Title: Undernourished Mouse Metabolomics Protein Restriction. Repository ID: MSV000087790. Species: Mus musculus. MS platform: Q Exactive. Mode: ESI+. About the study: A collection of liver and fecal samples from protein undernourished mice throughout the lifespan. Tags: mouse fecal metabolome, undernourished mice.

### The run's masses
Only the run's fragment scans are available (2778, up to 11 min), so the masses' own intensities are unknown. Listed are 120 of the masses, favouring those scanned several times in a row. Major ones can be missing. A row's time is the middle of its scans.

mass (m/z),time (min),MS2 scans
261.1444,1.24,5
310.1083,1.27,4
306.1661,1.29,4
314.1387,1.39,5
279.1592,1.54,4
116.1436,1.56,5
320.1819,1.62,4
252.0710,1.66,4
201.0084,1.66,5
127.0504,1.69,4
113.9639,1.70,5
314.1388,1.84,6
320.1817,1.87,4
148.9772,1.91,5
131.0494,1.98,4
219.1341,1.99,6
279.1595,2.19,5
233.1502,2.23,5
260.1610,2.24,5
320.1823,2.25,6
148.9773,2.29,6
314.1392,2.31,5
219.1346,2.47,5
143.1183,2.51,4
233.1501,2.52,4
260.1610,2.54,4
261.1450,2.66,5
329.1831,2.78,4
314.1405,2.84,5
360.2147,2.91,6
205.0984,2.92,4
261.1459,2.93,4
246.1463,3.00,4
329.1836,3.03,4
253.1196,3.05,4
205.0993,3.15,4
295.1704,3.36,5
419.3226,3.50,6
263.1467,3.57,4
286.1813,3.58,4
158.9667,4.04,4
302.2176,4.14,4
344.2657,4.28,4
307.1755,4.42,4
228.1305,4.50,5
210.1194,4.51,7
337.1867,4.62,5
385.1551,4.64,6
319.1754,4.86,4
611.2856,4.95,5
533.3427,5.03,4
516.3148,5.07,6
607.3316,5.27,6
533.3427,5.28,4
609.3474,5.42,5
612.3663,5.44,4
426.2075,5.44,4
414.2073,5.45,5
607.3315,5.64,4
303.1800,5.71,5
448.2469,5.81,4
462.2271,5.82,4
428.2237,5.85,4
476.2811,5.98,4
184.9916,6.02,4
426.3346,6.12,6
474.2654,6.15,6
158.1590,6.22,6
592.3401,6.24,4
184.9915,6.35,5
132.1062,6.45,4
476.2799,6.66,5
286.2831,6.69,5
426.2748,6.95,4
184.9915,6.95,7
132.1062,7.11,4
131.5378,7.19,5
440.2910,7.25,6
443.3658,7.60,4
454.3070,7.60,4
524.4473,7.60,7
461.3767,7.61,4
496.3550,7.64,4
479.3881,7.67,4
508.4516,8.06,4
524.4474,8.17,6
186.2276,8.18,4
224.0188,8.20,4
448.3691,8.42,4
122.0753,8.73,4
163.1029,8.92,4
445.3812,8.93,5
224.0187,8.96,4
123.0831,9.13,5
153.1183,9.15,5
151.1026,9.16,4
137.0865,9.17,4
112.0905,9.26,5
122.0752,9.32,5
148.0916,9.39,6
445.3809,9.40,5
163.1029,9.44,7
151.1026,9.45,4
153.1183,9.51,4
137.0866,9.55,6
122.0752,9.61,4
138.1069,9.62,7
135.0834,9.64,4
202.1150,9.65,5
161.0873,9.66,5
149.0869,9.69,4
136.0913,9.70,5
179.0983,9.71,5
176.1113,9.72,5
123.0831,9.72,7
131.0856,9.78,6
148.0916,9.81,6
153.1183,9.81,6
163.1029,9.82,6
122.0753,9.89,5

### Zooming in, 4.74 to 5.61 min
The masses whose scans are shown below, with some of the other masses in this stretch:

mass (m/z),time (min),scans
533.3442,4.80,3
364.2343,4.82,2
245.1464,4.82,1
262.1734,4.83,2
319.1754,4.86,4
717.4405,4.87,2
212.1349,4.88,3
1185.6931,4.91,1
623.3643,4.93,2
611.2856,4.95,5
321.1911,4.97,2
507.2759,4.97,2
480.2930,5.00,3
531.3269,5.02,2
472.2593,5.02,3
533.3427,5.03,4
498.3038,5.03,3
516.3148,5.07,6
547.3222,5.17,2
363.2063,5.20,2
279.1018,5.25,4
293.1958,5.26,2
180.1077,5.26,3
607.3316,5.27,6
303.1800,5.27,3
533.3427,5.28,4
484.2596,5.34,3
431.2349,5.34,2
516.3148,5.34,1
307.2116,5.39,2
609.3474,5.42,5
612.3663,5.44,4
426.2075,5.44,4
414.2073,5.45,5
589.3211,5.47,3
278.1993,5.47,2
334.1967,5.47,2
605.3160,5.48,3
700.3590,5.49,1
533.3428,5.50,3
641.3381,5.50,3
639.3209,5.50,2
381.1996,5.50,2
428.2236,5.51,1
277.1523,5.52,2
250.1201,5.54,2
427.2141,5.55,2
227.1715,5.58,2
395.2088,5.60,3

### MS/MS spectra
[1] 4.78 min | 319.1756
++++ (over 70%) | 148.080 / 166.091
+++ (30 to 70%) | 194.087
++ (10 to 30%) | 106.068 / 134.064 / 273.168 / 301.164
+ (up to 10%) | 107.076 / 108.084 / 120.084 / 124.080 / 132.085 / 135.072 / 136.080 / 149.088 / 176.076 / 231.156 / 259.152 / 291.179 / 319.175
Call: Ion formula probably C15H27O7+. This ion alone may not settle the call. Much of the strong signal is not assigned to this ion.

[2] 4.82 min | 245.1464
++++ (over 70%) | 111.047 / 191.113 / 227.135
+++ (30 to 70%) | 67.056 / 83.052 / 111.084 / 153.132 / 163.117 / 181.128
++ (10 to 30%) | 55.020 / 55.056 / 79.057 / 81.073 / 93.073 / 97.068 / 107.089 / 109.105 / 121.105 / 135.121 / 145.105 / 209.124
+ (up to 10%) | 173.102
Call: Losses from the precursor: H2O to 227.135, 2 H2O to 209.124.

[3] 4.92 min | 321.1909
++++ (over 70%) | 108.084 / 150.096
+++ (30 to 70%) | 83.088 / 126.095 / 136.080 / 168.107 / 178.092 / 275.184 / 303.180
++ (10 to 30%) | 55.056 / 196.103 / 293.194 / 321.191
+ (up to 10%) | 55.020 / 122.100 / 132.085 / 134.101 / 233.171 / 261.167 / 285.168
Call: Ion formula probably C15H29O7+. This ion alone may not settle the call. Much of the strong signal is not assigned to this ion.

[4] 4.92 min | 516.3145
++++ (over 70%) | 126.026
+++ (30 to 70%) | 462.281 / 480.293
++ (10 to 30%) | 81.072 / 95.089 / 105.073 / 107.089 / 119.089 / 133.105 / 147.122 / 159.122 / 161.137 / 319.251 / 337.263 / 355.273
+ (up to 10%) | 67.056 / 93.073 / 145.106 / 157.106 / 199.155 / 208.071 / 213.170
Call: Losses from the precursor: 2 H2O to 480.293, 3 H2O to 462.281.

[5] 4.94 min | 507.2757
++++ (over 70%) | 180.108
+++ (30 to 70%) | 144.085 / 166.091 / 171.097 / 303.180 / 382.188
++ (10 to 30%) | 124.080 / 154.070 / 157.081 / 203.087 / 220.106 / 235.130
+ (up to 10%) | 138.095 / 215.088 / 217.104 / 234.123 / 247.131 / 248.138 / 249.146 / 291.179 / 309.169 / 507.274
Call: Ion formula probably C23H43N2O8S+. This scan alone may not settle the call.

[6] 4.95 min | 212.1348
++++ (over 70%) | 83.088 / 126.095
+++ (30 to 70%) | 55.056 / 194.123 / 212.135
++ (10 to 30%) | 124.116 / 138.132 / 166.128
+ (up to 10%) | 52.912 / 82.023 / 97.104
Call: Losses from the precursor: H2O to 194.123, CH2O2 to 166.128.

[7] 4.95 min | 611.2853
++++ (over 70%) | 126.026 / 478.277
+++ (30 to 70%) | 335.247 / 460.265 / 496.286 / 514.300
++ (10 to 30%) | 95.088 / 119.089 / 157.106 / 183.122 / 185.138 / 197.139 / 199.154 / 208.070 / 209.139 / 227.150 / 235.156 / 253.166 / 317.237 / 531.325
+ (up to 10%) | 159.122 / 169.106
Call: Ion formula probably C33H40N4NaO6+. This ion alone may not settle the call.

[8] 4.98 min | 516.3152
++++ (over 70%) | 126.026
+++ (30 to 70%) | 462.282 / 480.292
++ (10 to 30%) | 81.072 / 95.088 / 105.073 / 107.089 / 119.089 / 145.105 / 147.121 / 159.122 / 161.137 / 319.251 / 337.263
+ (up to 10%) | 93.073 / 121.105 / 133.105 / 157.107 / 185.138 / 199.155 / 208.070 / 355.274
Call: Losses from the precursor: 2 H2O to 480.292, 3 H2O to 462.282.

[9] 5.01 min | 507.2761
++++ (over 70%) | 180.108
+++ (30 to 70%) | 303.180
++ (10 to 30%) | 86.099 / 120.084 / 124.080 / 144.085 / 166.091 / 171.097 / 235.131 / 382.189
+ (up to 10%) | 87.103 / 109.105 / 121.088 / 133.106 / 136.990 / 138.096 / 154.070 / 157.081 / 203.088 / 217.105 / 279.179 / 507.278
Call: Ion formula probably C23H43N2O8S+. This scan alone may not settle the call.

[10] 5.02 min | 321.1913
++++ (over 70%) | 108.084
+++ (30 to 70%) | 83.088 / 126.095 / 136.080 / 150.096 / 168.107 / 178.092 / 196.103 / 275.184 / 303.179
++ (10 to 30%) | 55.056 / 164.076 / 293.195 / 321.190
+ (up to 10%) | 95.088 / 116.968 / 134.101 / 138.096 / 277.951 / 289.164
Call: Losses from the precursor: H2O to 303.179, CO to 293.195, CH2O2 to 275.184.

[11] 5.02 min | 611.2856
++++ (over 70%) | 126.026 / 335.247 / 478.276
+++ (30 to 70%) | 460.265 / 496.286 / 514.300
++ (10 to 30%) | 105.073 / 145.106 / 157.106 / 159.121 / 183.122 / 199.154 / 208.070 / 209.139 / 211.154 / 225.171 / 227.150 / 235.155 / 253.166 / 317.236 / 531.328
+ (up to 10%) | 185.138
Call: Ion formula probably C33H40N4NaO6+. This ion alone may not settle the call.

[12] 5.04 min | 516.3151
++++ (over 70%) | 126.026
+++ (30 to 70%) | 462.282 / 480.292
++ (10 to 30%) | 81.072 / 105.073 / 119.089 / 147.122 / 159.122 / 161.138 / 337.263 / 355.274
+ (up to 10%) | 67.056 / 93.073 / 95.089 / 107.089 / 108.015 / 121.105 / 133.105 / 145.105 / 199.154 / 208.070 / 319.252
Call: Losses from the precursor: 2 H2O to 480.292, 3 H2O to 462.282.

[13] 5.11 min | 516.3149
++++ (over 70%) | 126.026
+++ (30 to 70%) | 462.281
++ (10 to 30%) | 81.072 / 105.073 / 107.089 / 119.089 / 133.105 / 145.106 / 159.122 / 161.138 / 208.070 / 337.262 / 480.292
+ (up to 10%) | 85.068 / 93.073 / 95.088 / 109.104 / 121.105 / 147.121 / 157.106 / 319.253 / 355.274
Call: Losses from the precursor: 2 H2O to 480.292, 3 H2O to 462.281.

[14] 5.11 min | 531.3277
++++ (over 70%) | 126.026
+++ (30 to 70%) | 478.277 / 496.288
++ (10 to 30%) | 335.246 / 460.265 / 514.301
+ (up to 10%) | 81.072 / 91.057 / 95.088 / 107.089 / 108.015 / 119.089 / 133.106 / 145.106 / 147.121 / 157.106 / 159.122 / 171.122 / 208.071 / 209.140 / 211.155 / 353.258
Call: Losses from the precursor: NH3 to 514.301, H2O + NH3 to 496.288.

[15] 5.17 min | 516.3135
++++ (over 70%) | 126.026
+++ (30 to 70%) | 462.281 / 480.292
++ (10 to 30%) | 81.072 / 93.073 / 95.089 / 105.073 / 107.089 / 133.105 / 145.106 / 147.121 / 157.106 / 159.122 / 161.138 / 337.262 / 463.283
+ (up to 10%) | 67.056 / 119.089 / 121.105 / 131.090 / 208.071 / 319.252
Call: Losses from the precursor: 2 H2O to 480.292, 3 H2O to 462.281.

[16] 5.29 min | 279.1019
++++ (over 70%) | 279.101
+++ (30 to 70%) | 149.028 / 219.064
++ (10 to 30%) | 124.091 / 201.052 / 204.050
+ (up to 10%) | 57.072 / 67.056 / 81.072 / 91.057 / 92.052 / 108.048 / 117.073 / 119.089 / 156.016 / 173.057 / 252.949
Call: Ion formula probably C10H19N2O5S+. The call may need more than this one scan.

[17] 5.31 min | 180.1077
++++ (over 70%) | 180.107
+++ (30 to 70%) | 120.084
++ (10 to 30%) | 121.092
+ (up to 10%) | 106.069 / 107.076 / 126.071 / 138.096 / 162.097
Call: Losses from the precursor: H2O to 162.097, C2H2O to 138.096.

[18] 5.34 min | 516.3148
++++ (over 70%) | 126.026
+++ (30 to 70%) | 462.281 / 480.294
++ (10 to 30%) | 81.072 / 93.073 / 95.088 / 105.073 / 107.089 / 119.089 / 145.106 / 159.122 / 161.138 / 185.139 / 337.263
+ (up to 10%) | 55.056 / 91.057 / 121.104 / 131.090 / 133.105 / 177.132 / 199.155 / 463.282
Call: Losses from the precursor: 2 H2O to 480.294, 3 H2O to 462.281.

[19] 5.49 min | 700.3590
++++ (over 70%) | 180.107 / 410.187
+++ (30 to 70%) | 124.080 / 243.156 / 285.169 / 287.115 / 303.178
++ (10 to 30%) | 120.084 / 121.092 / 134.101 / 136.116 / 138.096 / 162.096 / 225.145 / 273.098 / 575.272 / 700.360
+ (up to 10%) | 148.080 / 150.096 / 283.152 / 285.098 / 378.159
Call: Unassigned.

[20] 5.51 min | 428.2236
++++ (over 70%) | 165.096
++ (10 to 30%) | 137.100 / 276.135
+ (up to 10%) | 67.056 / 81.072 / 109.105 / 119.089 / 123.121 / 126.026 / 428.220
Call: Ion formula probably C19H35NNaO8+. This ion alone may not settle the call.

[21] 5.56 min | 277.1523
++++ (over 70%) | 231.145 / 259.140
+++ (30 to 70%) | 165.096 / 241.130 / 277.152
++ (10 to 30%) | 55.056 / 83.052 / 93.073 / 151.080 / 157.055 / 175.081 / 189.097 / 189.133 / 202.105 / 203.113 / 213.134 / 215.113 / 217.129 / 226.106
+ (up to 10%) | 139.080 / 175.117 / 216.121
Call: Losses from the precursor: H2O to 259.140, 2 H2O to 241.130. Ranked ion formulas (unconfirmed): C10H21N4O5+ 0.31.

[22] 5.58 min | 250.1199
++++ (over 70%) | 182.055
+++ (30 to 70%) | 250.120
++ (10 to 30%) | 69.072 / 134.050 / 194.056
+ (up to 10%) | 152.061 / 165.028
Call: Ranked ion formulas (unconfirmed): C12H16N3O3+ 0.08.

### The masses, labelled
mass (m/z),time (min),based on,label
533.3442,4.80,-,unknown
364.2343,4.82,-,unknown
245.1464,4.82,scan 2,unknown
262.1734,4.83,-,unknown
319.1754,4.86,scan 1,tentatively C15H27O7+ (the spectrum may be mixed)
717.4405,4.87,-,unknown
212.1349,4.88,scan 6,unknown
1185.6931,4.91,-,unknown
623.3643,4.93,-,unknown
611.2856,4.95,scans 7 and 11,tentatively C33H40N4NaO6+
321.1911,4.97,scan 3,tentatively C15H29O7+ (the spectrum may be mixed)
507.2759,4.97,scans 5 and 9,tentatively C23H43N2O8S+
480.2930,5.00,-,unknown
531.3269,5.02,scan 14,unknown
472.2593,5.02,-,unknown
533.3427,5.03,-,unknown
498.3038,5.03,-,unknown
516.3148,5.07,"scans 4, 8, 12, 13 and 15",unknown
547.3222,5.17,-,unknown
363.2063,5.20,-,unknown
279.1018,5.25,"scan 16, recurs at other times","tentatively C10H19N2O5S+ (perhaps background, or a peak's tail)"
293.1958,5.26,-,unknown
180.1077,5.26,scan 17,unknown
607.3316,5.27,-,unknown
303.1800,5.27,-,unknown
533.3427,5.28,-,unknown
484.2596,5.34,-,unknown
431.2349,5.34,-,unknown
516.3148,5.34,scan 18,unknown
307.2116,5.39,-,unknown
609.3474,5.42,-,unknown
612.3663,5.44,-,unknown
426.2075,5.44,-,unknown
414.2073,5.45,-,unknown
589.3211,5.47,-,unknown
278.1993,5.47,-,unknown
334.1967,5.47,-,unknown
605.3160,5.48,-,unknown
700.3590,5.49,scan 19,unknown
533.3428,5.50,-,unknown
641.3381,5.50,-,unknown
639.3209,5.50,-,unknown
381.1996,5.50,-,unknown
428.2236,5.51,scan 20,tentatively C19H35NNaO8+
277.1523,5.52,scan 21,unknown
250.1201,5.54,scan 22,unknown
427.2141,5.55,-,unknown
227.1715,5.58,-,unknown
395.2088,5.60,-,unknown